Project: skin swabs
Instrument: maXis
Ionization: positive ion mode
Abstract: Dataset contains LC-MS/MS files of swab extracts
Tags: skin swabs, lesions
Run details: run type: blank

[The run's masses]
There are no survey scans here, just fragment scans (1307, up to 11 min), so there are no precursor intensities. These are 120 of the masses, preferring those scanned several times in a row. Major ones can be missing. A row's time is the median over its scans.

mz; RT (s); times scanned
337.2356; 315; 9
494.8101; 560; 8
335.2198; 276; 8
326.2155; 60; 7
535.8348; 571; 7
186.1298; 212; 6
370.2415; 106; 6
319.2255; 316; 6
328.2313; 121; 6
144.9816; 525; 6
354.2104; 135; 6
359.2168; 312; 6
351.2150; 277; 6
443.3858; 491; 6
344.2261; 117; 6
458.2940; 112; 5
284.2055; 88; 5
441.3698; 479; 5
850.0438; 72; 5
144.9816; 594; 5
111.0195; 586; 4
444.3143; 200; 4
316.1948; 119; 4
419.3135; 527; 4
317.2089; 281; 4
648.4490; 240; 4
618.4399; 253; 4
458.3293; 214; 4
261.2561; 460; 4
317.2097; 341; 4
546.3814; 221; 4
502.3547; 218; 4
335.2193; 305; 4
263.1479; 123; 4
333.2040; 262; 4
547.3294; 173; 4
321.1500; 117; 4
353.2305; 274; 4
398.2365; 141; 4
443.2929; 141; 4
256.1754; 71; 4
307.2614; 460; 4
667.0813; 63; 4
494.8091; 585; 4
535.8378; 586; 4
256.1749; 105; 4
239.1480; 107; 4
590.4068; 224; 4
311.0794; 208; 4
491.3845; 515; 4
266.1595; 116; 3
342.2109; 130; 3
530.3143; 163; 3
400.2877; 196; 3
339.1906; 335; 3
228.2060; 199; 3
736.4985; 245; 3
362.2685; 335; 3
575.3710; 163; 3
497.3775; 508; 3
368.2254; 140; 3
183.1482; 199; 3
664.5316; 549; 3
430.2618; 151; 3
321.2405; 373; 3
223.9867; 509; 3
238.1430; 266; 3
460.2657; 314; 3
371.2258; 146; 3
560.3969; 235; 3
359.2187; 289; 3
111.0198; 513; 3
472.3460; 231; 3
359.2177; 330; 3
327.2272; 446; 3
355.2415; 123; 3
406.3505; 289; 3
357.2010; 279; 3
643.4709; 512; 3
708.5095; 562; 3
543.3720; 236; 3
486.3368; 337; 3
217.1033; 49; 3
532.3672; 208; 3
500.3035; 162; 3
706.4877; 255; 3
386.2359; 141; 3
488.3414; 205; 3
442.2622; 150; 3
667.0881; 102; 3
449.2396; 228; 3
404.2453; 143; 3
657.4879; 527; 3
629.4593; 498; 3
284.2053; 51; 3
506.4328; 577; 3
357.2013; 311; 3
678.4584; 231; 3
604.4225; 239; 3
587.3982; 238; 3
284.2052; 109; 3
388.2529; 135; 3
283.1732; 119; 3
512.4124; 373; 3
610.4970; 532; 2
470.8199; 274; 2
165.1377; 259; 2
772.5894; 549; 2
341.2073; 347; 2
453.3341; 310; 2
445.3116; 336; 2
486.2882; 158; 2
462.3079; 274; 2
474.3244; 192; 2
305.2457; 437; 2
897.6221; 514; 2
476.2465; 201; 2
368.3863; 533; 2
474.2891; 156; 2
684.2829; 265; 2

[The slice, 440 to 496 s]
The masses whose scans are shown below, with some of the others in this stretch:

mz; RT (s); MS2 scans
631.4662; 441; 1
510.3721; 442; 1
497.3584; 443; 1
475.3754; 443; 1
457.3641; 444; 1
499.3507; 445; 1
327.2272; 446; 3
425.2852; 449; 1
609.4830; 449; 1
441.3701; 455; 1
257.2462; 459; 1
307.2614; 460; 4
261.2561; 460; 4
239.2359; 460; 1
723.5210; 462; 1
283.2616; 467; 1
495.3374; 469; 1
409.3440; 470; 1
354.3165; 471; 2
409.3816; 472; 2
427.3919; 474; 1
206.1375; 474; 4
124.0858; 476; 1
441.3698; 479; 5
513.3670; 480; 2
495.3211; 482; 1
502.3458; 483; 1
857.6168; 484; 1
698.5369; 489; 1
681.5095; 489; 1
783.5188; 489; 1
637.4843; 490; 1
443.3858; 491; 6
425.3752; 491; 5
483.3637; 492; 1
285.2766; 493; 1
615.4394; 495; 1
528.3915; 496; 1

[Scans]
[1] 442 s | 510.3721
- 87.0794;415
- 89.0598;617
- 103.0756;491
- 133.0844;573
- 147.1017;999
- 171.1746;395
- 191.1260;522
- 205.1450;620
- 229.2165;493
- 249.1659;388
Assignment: Fragments with one fitting formula: 89.0598 C4H9O2+. Commonly read as 89.0598 (polyethylene glycol unit), though other structures fit.

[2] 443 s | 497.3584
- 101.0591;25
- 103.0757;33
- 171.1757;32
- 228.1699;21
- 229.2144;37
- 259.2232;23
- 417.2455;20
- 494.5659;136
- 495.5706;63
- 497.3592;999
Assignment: Tentative composition C30H50NaO4+. This ion alone may not settle the call.

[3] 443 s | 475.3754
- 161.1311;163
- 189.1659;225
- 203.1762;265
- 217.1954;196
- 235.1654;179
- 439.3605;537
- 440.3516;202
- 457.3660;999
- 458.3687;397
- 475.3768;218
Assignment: Tentative composition C30H51O4+.
Peaks:
161.1311: C12H17+
217.1954: C16H25+
439.3605: C30H47O2+
457.3660: C30H49O3+
475.3768: C30H51O4+ (precursor)

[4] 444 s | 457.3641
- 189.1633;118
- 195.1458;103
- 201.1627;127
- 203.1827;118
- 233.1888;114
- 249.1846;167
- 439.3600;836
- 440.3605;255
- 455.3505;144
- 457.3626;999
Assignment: Tentative composition C30H49O3+.
Peaks:
189.1633: C14H21+
201.1627: C15H21+
233.1888: C16H25O+
249.1846: C16H25O2+
439.3600: C30H47O2+
457.3626: C30H49O3+ (precursor)

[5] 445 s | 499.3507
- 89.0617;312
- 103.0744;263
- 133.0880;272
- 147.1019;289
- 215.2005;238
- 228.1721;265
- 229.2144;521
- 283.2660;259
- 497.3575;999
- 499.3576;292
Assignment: Not annotated.

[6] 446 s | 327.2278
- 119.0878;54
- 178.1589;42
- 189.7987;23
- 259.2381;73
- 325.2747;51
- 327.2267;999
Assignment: The ion is C20H32NaO2+. This ion alone may not settle the call.

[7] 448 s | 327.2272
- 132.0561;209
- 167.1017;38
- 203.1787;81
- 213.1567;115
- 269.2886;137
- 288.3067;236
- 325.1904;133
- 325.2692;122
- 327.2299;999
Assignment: The ion is C20H32NaO2+. This ion alone may not settle the call.

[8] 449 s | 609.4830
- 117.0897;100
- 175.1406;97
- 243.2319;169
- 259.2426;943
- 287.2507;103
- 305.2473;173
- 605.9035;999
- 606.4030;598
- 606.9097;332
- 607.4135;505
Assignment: Tentative composition C40H65O4+. This scan alone may not settle the call. Much of the strong signal is not assigned to this ion.

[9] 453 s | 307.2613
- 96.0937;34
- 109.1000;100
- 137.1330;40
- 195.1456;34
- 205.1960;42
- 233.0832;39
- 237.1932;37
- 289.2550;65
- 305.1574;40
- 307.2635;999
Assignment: Tentative composition C20H35O2+.
Peaks:
109.1000: C8H13+
137.1330: C10H17+
205.1960: C15H25+
289.2550: C20H33O+
307.2635: C20H35O2+ (precursor)
Candidates for C20H34O2 [M+H]+, with the chance of each:
0.07 Plaunotol, CC(C)=CCCC(C)=CCCC(=CCCC(C)=CCO)CO
0.03 19-hydroxymanoyl oxide, C=CC1(C)CCC2C(C)(CCC3C(C)(CO)CCCC32C)O1
0.90 something else

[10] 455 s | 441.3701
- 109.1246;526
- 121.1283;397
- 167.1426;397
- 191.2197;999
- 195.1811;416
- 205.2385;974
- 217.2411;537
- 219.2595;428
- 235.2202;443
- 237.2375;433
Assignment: Tentative composition C30H49O2+. This scan alone may not settle the call.

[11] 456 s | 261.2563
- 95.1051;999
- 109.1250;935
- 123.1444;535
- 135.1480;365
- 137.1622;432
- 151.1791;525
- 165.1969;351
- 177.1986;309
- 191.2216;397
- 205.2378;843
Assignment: Tentative composition C19H33+. This scan alone may not settle the call. Much of the strong signal is not assigned to this ion.

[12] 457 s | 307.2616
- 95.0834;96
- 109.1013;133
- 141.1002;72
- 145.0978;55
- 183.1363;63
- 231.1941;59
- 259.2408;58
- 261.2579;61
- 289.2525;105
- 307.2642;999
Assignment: Tentative composition C20H35O2+.

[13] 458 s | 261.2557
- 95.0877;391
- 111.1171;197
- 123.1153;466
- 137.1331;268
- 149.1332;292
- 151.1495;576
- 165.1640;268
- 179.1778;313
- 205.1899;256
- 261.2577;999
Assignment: The ion is C19H33+. This scan alone may not settle the call.
Peaks:
111.1171: C8H15+
123.1153: C9H15+
137.1331: C10H17+
149.1332: C11H17+
151.1495: C11H19+
165.1640: C12H21+
179.1778: C13H23+
261.2577: C19H33+ (precursor)

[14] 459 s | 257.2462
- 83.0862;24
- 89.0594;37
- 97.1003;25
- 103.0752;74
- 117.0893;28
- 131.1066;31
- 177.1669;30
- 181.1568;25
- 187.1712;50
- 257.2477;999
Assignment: The ion is C16H33O2+. Class: Fatty Acyls.
Peaks:
83.0862: C6H11+
97.1003: C7H13+
103.0752: C5H11O2+
117.0893: C6H13O2+
131.1066: C7H15O2+
187.1712: C11H23O2+
257.2477: C16H33O2+ (precursor)
Candidates for C16H32O2 [M+H]+, with the chance of each:
0.46 Methyl pentadecanoate, CCCCCCCCCCCCCCC(=O)OC
0.54 something else

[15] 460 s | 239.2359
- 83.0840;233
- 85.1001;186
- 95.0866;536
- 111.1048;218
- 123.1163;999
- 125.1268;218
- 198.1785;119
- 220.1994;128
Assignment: Tentative composition C16H31O+.
Peaks:
83.0840: C6H11+
85.1001: C6H13+
95.0866: C7H11+
123.1163: C9H15+

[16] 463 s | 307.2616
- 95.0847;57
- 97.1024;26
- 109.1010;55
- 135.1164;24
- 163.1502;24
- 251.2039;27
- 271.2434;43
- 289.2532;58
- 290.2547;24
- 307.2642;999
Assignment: Formula candidates: C20H35O2+, score 0.89. Top candidate: [M+H]+ of C20H34O2. Assuming C20H35O2+: fragment formulas: 289.2532 C20H33O+, 271.2434 C20H31+, 135.1164 C10H15+, 109.1010 C8H13+, 97.1024 C7H13+, 95.0847 C7H11+. Losses from the precursor: H2O to 289.2532.

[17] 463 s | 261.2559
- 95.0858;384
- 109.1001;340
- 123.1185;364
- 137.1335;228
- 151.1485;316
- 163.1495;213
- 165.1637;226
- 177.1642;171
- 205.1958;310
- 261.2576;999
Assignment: Tentative composition C19H33+. This scan alone may not settle the call.
Peaks:
95.0858: C7H11+
109.1001: C8H13+
123.1185: C9H15+
137.1335: C10H17+
151.1485: C11H19+
163.1495: C12H19+
165.1637: C12H21+
177.1642: C13H21+
205.1958: C15H25+
261.2576: C19H33+ (precursor)

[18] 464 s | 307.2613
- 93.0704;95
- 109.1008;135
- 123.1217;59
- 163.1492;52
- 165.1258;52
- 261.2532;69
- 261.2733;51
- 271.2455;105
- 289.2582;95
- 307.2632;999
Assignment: Tentative composition C20H35O2+.

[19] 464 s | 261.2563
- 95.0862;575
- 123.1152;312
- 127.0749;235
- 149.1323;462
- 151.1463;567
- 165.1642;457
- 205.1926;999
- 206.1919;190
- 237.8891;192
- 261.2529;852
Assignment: Formula candidates: C19H33+, score 0.73. Assuming C19H33+: peaks explained: 205.1926 C15H25+, 165.1642 C12H21+, 151.1463 C11H19+, 149.1323 C11H17+, 123.1152 C9H15+, 95.0862 C7H11+. Losses from the precursor: C4H8 to 205.1926.

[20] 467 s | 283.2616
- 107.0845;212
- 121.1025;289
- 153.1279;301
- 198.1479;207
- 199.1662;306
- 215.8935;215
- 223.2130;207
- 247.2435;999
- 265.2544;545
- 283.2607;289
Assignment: Ion C18H35O2+, likely [M+H]+ of C18H34O2; structure open.
Peaks:
107.0845: C8H11+
121.1025: C9H13+
153.1279: C10H17O+
247.2435: C18H31+
265.2544: C18H33O+
283.2607: C18H35O2+ (precursor)
Candidates for C18H34O2 [M+H]+, with the chance of each:
0.10 5-tetradecyloxolan-2-one, CCCCCCCCCCCCCCC1CCC(=O)O1
0.05 13-hexyl-oxacyclotridecan-2-one, CCCCCCC1CCCCCCCCCCC(=O)O1
0.03 10-nonyloxecan-2-one, CCCCCCCCCC1CCCCCCCC(=O)O1
0.03 12-heptyl-oxacyclododecan-2-one, CCCCCCCC1CCCCCCCCCC(=O)O1 (in silico)
0.79 something else

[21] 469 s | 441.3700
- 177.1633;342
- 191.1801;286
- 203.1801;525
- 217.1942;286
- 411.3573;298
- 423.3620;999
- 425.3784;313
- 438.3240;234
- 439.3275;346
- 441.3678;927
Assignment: The ion is C30H49O2+.
Peaks:
177.1633: C13H21+
191.1801: C14H23+
203.1801: C15H23+
217.1942: C16H25+
411.3573: C29H47O+
423.3620: C30H47O+
441.3678: C30H49O2+ (precursor)

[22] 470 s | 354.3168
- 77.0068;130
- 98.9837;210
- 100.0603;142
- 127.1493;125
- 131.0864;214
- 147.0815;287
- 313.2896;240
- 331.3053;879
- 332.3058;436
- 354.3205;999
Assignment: Fragments with one fitting formula: 127.1493 C9H19+.

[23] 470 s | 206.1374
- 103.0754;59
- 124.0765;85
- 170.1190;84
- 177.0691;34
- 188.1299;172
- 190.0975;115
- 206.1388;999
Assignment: [M+H]+ of C9H19NO4; best candidate, uncertain: Dexpanthenol, CC(C)(CO)C(O)C(=O)NCCCO.
Peaks:
103.0754: C5H11O2+
124.0765: C7H10NO+
170.1190: C9H16NO2+
188.1299: C9H18NO3+
206.1388: C9H20NO4+ (precursor)
Candidates for C9H19NO4 [M+H]+, with the chance of each:
0.53 Dexpanthenol, CC(C)(CO)C(O)C(=O)NCCCO
0.05 2-(hydroxymethyl)-6-propylpiperidine-3,4,5-triol, CCCC1NC(CO)C(O)C(O)C1O
0.04 2-propylazepane-3,4,5,6-tetrol, CCCC1NCC(O)C(O)C(O)C1O
0.38 something else

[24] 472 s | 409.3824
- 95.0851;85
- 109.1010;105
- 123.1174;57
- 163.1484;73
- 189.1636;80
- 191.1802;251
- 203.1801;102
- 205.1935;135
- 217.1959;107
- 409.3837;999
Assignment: The ion is C30H49+.
Peaks:
95.0851: C7H11+
109.1010: C8H13+
123.1174: C9H15+
163.1484: C12H19+
189.1636: C14H21+
191.1802: C14H23+
203.1801: C15H23+
205.1935: C15H25+
217.1959: C16H25+
409.3837: C30H49+ (precursor)

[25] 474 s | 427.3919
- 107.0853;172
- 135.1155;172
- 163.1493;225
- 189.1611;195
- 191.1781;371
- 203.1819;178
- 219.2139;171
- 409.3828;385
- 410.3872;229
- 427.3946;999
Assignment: The ion is C30H51O+.
Peaks:
107.0853: C8H11+
135.1155: C10H15+
163.1493: C12H19+
191.1781: C14H23+
409.3828: C30H49+
427.3946: C30H51O+ (precursor)
Candidates for C30H50O [M+H]+, with the chance of each:
0.10 lanosterol, CC(C)=CCCC(C)C1CCC2(C)C3=C(CCC12C)C1(C)CCC(O)C(C)(C)C1CC3
0.90 something else

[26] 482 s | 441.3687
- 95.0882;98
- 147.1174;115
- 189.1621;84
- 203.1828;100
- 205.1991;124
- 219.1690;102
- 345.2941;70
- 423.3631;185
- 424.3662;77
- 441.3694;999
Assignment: Tentative composition C30H49O2+.

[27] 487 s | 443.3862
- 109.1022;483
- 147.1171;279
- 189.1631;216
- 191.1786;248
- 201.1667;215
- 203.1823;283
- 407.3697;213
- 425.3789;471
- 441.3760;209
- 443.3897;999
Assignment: The ion is C30H51O2+.
Peaks:
109.1022: C8H13+
147.1171: C11H15+
189.1631: C14H21+
191.1786: C14H23+
407.3697: C30H47+
425.3789: C30H49O+
443.3897: C30H51O2+ (precursor)

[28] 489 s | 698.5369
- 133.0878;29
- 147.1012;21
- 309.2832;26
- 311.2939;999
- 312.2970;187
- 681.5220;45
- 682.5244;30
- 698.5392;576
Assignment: Tentatively CCCCCCCCCCCCCCCCCC(=O)OCCOCCOCCOCCOCCOCCOCCOCCOCCO or a related isomer (C36H72O11, [M+NH4]+). Class: Fatty Acyls.
Peaks:
311.2939: C20H39O2+
681.5220: C36H73O11+
698.5392: C36H76NO11+ (precursor)

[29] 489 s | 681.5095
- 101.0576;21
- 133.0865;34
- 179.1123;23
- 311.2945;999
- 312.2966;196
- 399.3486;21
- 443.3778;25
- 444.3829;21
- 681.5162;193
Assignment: Appears at about the same time as scan 28, and the two masses fit one molecule, C36H72O11, as [M+NH4]+ there and [M+H]+ here. So this ion is probably C36H73O11+.
Peaks:
311.2945: C20H39O2+
681.5162: C36H73O11+ (precursor)

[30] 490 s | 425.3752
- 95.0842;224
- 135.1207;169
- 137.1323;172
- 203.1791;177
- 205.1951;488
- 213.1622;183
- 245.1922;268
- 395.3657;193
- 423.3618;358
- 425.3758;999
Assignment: The ion is C30H49O+.
Peaks:
95.0842: C7H11+
137.1323: C10H17+
203.1791: C15H23+
205.1951: C15H25+
213.1622: C16H21+
245.1922: C17H25O+
395.3657: C29H47+
425.3758: C30H49O+ (precursor)
Candidates, with the chance of each:
0.16 Betulin, C=C(C)C1CCC2(CO)CCC3(C)C(CCC4C5(C)CCC(O)C(C)(C)C5CCC43C)C12 as [M+H-H2O]+
0.05 CC1=CCCC2C1(C)CCC1C2(C=O)CCC2(C)C3CCC(C(C)C)C3(C)CCC12C as [M+H]+
0.04 CC(C)C1CCC2C1(C)CCC1(C)C3CCC4C(C)(C)C(=O)CCC4(C)C3=CCC21C as [M+H]+
0.75 something else

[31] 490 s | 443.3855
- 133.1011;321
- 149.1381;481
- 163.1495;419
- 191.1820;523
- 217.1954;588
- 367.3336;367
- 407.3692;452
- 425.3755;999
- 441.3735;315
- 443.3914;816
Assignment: The ion is C30H51O2+. Class: Prenol lipids.
Peaks:
133.1011: C10H13+
163.1495: C12H19+
217.1954: C16H25+
367.3336: C27H43+
407.3692: C30H47+
425.3755: C30H49O+
443.3914: C30H51O2+ (precursor)
Candidates for C30H50O2 [M+H]+, with the chance of each:
0.05 3-epi-glochidiol, C=C(C)C1CCC2(C)CCC3(C)C(CCC4C5(C)C(O)CC(O)C(C)(C)C5CCC43C)C12
0.05 16alpha-hydroxy-beta-amyrin, CC1(C)CCC2(C)C(O)CC3(C)C(=CCC4C5(C)CCC(O)C(C)(C)C5CCC43C)C2C1
0.90 something else

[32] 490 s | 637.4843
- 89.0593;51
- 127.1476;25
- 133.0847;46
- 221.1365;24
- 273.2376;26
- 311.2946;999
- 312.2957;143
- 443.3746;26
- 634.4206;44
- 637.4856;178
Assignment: Tentatively CCCCCCCCCCCCCCCCCC(=O)OCCOCCOCCOCCOCCOCCOCCOCCO or a related isomer (C34H68O10, [M+H]+). Class: Fatty Acyls.
Peaks:
311.2946: C20H39O2+
637.4856: C34H69O10+ (precursor)

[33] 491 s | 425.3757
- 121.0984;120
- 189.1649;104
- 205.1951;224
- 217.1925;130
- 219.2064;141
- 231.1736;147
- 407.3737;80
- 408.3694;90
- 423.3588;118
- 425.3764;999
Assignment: The ion is C30H49O+.
Peaks:
189.1649: C14H21+
205.1951: C15H25+
217.1925: C16H25+
231.1736: C16H23O+
425.3764: C30H49O+ (precursor)
Candidates, with the chance of each:
0.07 Uvaol, CC1CCC2(CO)CCC3(C)C(=CCC4C5(C)CCC(O)C(C)(C)C5CCC43C)C2C1C as [M+H-H2O]+
0.03 CC1CC2(C)C(CCC3(C)C2CC=C2C4C(C)C(C)CCC4(C)CCC23C)C(C)C1=O as [M+H]+
0.90 something else

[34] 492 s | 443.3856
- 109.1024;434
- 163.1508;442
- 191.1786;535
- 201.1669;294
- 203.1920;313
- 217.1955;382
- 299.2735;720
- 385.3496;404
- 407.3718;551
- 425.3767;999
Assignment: The ion is C30H51O2+.
Peaks:
109.1024: C8H13+
191.1786: C14H23+
217.1955: C16H25+
299.2735: C22H35+
385.3496: C27H45O+
425.3767: C30H49O+

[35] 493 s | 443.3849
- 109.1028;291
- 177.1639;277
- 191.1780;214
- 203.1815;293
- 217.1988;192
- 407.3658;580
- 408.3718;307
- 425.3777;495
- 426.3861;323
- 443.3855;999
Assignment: Tentative composition C30H51O2+.
Peaks:
109.1028: C8H13+
177.1639: C13H21+
191.1780: C14H23+
203.1815: C15H23+
407.3658: C30H47+
425.3777: C30H49O+

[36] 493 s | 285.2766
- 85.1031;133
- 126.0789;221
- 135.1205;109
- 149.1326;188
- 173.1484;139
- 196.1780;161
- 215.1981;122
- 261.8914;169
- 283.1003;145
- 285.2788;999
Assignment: Tentative composition C18H37O2+. This scan alone may not settle the call.

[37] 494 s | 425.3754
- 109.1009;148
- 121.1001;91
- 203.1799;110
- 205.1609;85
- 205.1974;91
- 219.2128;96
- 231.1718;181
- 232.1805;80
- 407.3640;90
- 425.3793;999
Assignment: The ion is C30H49O+. Class: Prenol lipids.
Peaks:
109.1009: C8H13+
121.1001: C9H13+
203.1799: C15H23+
219.2128: C16H27+
231.1718: C16H23O+
407.3640: C30H47+
425.3793: C30H49O+ (precursor)

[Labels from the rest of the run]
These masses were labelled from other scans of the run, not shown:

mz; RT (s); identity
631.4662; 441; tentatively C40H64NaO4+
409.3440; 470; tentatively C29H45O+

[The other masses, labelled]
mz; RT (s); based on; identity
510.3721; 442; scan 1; no label
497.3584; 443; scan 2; tentatively C30H50NaO4+
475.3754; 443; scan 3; tentatively C30H51O4+
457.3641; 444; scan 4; tentatively C30H49O3+
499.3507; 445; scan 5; no label
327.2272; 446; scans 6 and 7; probably C20H32NaO2+
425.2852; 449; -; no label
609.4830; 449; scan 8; tentatively C40H65O4+ (the spectrum may be mixed)
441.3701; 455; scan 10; tentatively C30H49O2+
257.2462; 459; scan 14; C16H33O2+
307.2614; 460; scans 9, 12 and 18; tentatively C20H35O2+
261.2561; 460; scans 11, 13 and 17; tentatively C19H33+ (the spectrum may be mixed)
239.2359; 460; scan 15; tentatively C16H31O+
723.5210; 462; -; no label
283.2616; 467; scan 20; probably C18H34O2 [M+H]+
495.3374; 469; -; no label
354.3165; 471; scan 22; no label
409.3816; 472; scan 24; C30H49+
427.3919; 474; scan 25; C30H51O+
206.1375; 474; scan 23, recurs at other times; tentatively Dexpanthenol, C9H19NO4 [M+H]+ (perhaps background, or a peak's tail)
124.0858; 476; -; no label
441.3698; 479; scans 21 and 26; C30H49O2+
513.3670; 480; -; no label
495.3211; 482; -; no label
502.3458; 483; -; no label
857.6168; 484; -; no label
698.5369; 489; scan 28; tentatively CCCCCCCCCCCCCCCCCC(=O)OCCOCCOCCOCCOCCOCCOCCOCCOCCO or an isomer, C36H72O11 [M+NH4]+, usually a lab contaminant
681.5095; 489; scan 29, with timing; probably [M+H]+ of the molecule that gives 698.5369 (C36H72O11), usually a lab contaminant
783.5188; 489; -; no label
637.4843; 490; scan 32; tentatively CCCCCCCCCCCCCCCCCC(=O)OCCOCCOCCOCCOCCOCCOCCOCCO or an isomer, C34H68O10 [M+H]+, usually a lab contaminant
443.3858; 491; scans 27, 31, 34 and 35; C30H51O2+
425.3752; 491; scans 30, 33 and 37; C30H49O+
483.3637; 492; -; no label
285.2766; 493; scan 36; tentatively C18H37O2+
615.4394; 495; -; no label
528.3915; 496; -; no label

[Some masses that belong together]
- At 489 s, 2 masses probably come from one molecule, tentatively CCCCCCCCCCCCCCCCCC(=O)OCCOCCOCCOCCOCCOCCOCCOCCOCCO or an isomer (C36H72O11), usually a lab contaminant: 698.5369 [M+NH4]+ and 681.5095 [M+H]+.